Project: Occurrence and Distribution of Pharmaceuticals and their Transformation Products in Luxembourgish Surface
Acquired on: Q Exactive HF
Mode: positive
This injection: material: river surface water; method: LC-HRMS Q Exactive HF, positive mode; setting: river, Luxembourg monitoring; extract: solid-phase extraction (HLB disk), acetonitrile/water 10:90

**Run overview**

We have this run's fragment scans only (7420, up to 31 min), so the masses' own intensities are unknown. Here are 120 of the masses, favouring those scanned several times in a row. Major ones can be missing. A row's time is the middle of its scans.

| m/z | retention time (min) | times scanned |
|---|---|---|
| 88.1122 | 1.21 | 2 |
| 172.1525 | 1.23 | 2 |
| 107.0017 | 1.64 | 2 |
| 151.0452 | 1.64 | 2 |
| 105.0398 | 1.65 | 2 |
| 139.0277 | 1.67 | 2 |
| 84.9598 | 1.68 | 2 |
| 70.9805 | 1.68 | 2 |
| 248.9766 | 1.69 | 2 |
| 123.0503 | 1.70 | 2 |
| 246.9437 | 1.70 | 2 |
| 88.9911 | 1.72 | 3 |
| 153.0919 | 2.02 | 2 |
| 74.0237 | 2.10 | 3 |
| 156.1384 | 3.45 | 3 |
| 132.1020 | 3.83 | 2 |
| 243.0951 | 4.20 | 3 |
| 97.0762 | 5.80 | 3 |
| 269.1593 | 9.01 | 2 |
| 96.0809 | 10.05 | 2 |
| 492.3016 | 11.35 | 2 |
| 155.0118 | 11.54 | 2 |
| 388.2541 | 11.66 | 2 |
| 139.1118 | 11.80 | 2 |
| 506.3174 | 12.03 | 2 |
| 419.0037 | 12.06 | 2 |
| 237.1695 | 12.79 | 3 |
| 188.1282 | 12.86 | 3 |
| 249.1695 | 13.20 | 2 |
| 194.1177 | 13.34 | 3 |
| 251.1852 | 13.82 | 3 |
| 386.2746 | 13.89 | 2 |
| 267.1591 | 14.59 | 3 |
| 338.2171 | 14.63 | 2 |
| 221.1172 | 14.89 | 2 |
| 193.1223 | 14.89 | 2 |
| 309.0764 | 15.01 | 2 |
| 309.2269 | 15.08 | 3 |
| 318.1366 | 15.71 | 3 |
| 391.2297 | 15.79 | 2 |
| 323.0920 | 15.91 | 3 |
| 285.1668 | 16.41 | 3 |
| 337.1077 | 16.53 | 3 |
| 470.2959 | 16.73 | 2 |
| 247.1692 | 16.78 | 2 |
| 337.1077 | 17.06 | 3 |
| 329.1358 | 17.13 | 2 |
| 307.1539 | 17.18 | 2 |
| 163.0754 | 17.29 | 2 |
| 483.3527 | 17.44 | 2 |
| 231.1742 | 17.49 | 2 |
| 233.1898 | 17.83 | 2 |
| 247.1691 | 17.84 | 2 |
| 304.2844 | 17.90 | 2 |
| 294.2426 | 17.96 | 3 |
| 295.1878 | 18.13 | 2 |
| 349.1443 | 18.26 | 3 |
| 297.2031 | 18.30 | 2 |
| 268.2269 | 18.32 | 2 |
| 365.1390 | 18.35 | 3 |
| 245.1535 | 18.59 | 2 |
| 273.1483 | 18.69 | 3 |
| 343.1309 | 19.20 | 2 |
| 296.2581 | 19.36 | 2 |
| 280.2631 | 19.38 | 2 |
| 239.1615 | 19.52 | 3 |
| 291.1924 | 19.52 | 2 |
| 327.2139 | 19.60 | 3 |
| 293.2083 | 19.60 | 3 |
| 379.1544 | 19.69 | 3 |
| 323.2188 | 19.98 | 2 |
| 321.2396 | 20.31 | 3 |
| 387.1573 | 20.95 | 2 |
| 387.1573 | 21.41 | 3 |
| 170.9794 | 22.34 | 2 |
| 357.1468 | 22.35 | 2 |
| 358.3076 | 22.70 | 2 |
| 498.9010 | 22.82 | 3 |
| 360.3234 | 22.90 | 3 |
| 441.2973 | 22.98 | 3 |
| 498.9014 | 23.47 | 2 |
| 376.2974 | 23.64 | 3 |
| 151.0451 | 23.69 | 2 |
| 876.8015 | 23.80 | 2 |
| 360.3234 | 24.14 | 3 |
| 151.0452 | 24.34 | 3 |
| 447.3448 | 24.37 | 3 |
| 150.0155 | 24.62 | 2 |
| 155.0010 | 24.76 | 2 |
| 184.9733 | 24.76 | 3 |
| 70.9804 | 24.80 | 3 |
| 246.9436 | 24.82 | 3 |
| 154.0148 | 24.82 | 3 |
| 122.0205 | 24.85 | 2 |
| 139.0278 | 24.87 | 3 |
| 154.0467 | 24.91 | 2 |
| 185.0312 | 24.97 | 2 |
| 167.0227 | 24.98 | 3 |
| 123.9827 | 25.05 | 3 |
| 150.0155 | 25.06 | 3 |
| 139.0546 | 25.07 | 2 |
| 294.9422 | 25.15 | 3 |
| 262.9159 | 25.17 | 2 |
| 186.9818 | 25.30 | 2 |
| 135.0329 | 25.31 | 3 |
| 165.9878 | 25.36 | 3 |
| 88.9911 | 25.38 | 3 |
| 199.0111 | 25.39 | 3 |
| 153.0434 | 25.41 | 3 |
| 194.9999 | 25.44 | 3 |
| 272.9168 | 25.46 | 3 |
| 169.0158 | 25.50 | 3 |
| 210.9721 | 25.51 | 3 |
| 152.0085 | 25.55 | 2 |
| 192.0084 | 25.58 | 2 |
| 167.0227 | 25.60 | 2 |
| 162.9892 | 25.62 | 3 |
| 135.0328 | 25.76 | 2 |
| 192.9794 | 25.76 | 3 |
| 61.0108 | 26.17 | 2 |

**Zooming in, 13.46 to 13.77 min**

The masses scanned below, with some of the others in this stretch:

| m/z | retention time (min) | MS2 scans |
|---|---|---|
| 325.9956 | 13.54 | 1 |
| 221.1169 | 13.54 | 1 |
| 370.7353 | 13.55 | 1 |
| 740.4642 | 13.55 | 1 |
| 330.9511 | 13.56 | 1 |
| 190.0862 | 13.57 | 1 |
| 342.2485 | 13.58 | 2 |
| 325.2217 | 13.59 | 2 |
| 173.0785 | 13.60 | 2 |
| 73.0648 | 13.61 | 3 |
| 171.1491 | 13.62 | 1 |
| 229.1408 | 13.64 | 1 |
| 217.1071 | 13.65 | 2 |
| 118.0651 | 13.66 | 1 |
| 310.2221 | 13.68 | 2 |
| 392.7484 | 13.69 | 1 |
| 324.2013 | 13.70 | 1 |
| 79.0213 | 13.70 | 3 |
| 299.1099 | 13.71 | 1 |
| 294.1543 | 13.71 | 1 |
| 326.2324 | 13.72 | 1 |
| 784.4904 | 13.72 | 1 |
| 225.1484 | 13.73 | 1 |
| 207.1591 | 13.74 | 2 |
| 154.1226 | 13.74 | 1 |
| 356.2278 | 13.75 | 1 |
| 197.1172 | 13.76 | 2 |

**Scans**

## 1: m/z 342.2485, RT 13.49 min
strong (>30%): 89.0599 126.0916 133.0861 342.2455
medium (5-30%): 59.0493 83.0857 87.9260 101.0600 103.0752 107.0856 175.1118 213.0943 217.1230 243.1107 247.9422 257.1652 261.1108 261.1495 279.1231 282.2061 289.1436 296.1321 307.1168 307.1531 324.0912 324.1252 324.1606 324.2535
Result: Best ion formula, uncertain: C15H36NO7+. Estimated probability 0.89. Class: Organooxygen compounds. A better scan would help confirm this.
Assigned peaks:
  59.0493: C3H7O+
  83.0857: C6H11+
  89.0599: C4H9O2+
  101.0600: C5H9O2+
  103.0752: C5H11O2+
  107.0856: C8H11+
  133.0861: C6H13O3+
  175.1118: C12H15O+
  342.2455: C15H36NO7+ (precursor)

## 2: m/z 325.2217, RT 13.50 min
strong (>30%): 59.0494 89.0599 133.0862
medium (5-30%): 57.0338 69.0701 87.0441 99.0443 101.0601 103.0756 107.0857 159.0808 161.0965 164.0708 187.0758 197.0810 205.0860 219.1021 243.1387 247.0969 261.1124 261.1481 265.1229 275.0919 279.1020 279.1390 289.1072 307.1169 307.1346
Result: Likely formula C15H32O7 ([M+H]+, ion C15H33O7+). Estimated probability 0.76.
Assigned peaks:
  57.0338: C3H5O+
  59.0494: C3H7O+
  69.0701: C5H9+
  87.0441: C4H7O2+
  89.0599: C4H9O2+
  99.0443: C5H7O2+
  101.0601: C5H9O2+
  103.0756: C5H11O2+
  107.0857: C8H11+
  133.0862: C6H13O3+ (C9H20O4 lost)
  159.0808: C11H11O+
  161.0965: C11H13O+

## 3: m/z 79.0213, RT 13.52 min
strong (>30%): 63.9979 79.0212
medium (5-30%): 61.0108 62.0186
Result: Dimethyl sulfoxide, C[S+](C)[O-]; C2H6OS, [M+H]+. No standard was run. Estimated probability 0.90.
Assigned peaks:
  61.0108: C2H5S+ (H2O lost)
  79.0212: C2H7OS+ (precursor)
Structure candidates for C2H6OS [M+H]+, most likely first:
  Dimethyl sulfoxide, C[S+](C)[O-], p=90%
  none of these, p=10%

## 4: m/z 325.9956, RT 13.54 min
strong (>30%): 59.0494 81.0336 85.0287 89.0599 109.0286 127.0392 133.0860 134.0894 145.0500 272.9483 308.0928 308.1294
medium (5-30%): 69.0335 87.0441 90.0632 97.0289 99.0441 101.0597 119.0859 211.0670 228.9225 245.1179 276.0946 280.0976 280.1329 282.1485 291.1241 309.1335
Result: [M+NH4]+ of C8H11Cl3O6: Chloralose, OCC(O)C1OC2OC(C(Cl)(Cl)Cl)OC2C1O, or an isomer much like it. Estimated probability 1.00.
Assigned peaks:
  59.0494: C3H7O+
  69.0335: C4H5O+
  81.0336: C5H5O+
  85.0287: C4H5O2+
  87.0441: C4H7O2+
  89.0599: C4H9O2+
  97.0289: C5H5O2+
  99.0441: C5H7O2+
  101.0597: C5H9O2+
  109.0286: C6H5O2+
  127.0392: C6H7O3+
  133.0860: C6H13O3+ (C2H2Cl3NO3 lost)
  145.0500: C6H9O4+
  228.9225: C6H4Cl3O3+
  272.9483: C8H8Cl3O4+ (2 H2O + NH3 lost)

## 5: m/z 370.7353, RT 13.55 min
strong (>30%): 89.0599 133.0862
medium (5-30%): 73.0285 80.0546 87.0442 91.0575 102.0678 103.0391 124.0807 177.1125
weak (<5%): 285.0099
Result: Small ions: 133.0862 C6H13O3+, 103.0391 C4H7O3+, 89.0599 C4H9O2+, 87.0442 C4H7O2+, 73.0285 C3H5O2+. Often a marker: 133.0862 (polyethylene glycol unit), 89.0599 (polyethylene glycol unit); isomers are possible.

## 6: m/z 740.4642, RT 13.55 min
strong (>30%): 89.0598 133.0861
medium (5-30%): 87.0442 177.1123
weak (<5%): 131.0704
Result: Likely HO-PEG16-OH, OCCOCCOCCOCCOCCOCCOCCOCCOCCOCCOCCOCCOCCOCCOCCOCCO (C32H66O17, [M+NH4]+). Estimated probability 0.84. Class: Organooxygen compounds.
Assigned peaks:
  87.0442: C4H7O2+
  89.0598: C4H9O2+
  131.0704: C6H11O3+
  133.0861: C6H13O3+
  177.1123: C8H17O4+
Structure candidates for C32H66O17 [M+NH4]+, most likely first:
  HO-PEG16-OH, OCCOCCOCCOCCOCCOCCOCCOCCOCCOCCOCCOCCOCCOCCOCCOCCO, p=84%
  none of these, p=16%

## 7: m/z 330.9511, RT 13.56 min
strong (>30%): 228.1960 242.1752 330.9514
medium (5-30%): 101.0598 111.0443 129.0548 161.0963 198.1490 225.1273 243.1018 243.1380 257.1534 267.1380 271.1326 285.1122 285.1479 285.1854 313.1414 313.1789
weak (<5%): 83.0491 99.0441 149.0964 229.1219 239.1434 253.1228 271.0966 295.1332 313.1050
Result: Comes out with scan 4, and the two masses fit one molecule, C8H11Cl3O6, as [M+NH4]+ there and [M+Na]+ here. The ion is then C8H11Cl3NaO6+.

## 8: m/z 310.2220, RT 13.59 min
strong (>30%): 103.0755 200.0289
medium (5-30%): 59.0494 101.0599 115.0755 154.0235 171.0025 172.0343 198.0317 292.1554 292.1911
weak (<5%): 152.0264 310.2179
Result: Likely formula C14H28O6 ([M+NH4]+, ion C14H32NO6+).

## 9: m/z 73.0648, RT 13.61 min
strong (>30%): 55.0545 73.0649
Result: Likely formula C4H8O ([M+H]+, ion C4H9O+). Estimated probability 0.95. Class: Organooxygen compounds.
Assigned peaks:
  55.0545: C4H7+ (H2O lost)
  73.0649: C4H9O+ (precursor)
Structure candidates for C4H8O [M+H]+, most likely first:
  Butanone, CCC(C)=O, p=47%
  2-methylpropanal, CC(C)C=O, p=11%
  none of these, p=42%

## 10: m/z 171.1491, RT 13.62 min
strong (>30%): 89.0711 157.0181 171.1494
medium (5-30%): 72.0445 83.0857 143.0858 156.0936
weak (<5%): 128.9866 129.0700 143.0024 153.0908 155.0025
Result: [M+H]+ of C9H18N2O; a weak lead is 3-Cyclohexyl-1,1-dimethylurea, CN(C)C(=O)NC1CCCCC1 or something close to it. Estimated probability 0.56.
Assigned peaks:
  72.0445: C3H6NO+ (C6H13N lost)
  83.0857: C6H11+ (C3H8N2O lost)
  89.0711: C3H9N2O+ (C6H10 lost)
  171.1494: C9H19N2O+ (precursor)
Structure candidates for C9H18N2O [M+H]+, most likely first:
  3-Cyclohexyl-1,1-dimethylurea, CN(C)C(=O)NC1CCCCC1, p=29%
  none of these, p=71%

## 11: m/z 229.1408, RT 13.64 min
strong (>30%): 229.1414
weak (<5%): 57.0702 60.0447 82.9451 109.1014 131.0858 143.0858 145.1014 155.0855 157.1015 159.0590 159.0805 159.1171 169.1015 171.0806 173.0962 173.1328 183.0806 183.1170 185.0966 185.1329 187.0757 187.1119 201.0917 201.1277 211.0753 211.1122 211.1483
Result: Small ions: 57.0702 C4H9+.

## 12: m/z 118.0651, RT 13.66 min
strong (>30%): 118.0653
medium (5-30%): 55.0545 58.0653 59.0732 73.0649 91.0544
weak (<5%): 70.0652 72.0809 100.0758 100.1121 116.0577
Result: The ion is C8H8N+.

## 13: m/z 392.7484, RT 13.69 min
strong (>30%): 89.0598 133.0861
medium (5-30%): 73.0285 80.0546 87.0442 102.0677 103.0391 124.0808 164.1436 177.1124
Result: Small ions: 164.1436 C11H18N+, 133.0861 C6H13O3+, 103.0391 C4H7O3+, 89.0598 C4H9O2+, 87.0442 C4H7O2+, 73.0285 C3H5O2+. Often a marker: 133.0861 (polyethylene glycol unit), 89.0598 (polyethylene glycol unit); isomers are possible.

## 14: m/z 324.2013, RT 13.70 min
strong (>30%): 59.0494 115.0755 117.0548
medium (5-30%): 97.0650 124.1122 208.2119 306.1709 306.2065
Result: Likely formula C14H26O7 ([M+NH4]+, ion C14H30NO7+). Estimated probability 0.80.
Assigned peaks:
  59.0494: C3H7O+
  97.0650: C6H9O+
  115.0755: C6H11O2+
  117.0548: C5H9O3+

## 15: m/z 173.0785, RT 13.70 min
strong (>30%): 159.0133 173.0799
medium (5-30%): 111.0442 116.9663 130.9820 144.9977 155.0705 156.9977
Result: Best ion formula, uncertain: C6H14NaO4+. Another ion of the same compound would help confirm this. Much of the strong signal is not assigned to this ion.

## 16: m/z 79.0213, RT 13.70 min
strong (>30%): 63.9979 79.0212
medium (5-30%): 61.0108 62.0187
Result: Dimethyl sulfoxide, C[S+](C)[O-]; C2H6OS, [M+H]+. No standard was run. Estimated probability 0.90.
Assigned peaks:
  61.0108: C2H5S+ (H2O lost)
  79.0212: C2H7OS+ (precursor)
Structure candidates for C2H6OS [M+H]+, most likely first:
  Dimethyl sulfoxide, C[S+](C)[O-], p=90%
  none of these, p=10%

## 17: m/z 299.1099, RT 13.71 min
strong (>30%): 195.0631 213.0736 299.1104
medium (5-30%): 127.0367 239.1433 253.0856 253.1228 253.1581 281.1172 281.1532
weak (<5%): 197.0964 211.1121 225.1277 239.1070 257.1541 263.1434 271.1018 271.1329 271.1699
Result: Best ion formula, uncertain: C12H20NaO7+. A better scan would help confirm this. Estimated probability 0.78.
Assigned peaks:
  127.0367: C4H8NaO3+ (C8H12O4 lost)
  195.0631: C8H12NaO4+ (C4H8O3 lost)
  213.0736: C8H14NaO5+ (C4H6O2 lost)
  299.1104: C12H20NaO7+ (precursor)

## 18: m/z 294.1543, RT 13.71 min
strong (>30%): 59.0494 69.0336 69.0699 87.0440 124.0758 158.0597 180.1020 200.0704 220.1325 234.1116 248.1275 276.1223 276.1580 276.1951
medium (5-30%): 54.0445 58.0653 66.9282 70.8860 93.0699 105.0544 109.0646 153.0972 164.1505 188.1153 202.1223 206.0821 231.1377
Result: Best ion formula, uncertain: C12H24NO7+. Another ion of the same compound would help confirm this.

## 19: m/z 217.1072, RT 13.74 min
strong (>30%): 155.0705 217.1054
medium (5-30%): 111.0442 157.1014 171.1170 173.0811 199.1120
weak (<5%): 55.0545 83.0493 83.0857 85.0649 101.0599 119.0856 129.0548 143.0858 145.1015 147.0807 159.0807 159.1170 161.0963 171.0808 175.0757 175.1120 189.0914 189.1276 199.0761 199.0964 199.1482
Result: Formula candidates: C10H17O5+ 0.78. Top candidate: [M+H]+ of C10H16O5. If C10H17O5+: fragments: 199.0964 C10H15O4+, 173.0811 C8H13O4+, 155.0705 C8H11O3+, 129.0548 C6H9O3+, 119.0856 C9H11+, 111.0442 C6H7O2+, 101.0599 C5H9O2+, 85.0649 C5H9O+, 83.0857 C6H11+, 83.0493 C5H7O+, 55.0545 C4H7+. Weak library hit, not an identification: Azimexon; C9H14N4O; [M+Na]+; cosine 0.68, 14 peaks.

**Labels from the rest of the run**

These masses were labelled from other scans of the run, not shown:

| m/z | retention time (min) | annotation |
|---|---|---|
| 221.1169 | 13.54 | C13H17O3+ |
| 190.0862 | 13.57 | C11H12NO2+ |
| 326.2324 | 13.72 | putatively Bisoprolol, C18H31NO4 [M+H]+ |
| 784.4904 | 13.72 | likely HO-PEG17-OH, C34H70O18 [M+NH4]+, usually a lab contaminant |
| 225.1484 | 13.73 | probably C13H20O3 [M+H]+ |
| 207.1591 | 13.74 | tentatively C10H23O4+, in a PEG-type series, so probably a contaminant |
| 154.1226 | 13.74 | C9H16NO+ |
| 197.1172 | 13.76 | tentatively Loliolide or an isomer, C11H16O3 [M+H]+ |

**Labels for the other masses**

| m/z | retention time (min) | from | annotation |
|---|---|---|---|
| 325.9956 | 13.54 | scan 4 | Chloralose or an isomer, C8H11Cl3O6 [M+NH4]+ |
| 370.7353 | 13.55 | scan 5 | not assigned |
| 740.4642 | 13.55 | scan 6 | likely HO-PEG16-OH, C32H66O17 [M+NH4]+, usually a lab contaminant |
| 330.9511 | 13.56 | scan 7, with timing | probably [M+Na]+ of the molecule that gives 325.9956 (Chloralose or an isomer) |
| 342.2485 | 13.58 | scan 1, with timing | probably [M+NH4]+ of the molecule that gives 325.2217 (C15H32O7) |
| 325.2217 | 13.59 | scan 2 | probably C15H32O7 [M+H]+ |
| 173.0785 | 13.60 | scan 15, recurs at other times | tentatively C6H14NaO4+ (the spectrum may be mixed) (perhaps background, or a peak's tail) |
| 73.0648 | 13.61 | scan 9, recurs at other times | probably C4H8O [M+H]+ (perhaps background, or a peak's tail) |
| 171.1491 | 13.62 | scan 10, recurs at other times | tentatively 3-Cyclohexyl-1,1-dimethylurea or an isomer, C9H18N2O [M+H]+ (perhaps background, or a peak's tail) |
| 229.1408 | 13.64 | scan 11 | not assigned |
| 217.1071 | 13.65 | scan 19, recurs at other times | not assigned (perhaps background, or a peak's tail) |
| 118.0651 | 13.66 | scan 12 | probably C8H8N+ |
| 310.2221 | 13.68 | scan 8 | probably C14H28O6 [M+NH4]+, in a PEG-type series, so probably a contaminant |
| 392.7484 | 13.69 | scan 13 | not assigned |
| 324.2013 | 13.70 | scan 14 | probably C14H26O7 [M+NH4]+ |
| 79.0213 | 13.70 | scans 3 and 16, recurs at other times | Dimethyl sulfoxide, C2H6OS [M+H]+, usually a lab contaminant (perhaps background, or a peak's tail) |
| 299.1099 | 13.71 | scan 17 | tentatively C12H20NaO7+ |
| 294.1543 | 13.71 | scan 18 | tentatively C12H24NO7+ |
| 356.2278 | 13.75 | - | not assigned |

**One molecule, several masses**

- At 13.54 min, 2 masses probably come from one molecule, Chloralose or an isomer (C8H11Cl3O6): 325.9956 [M+NH4]+ and 330.9511 [M+Na]+.
- At 13.59 min, 2 masses probably come from one molecule, C15H32O7: 325.2217 [M+H]+ and 342.2485 [M+NH4]+.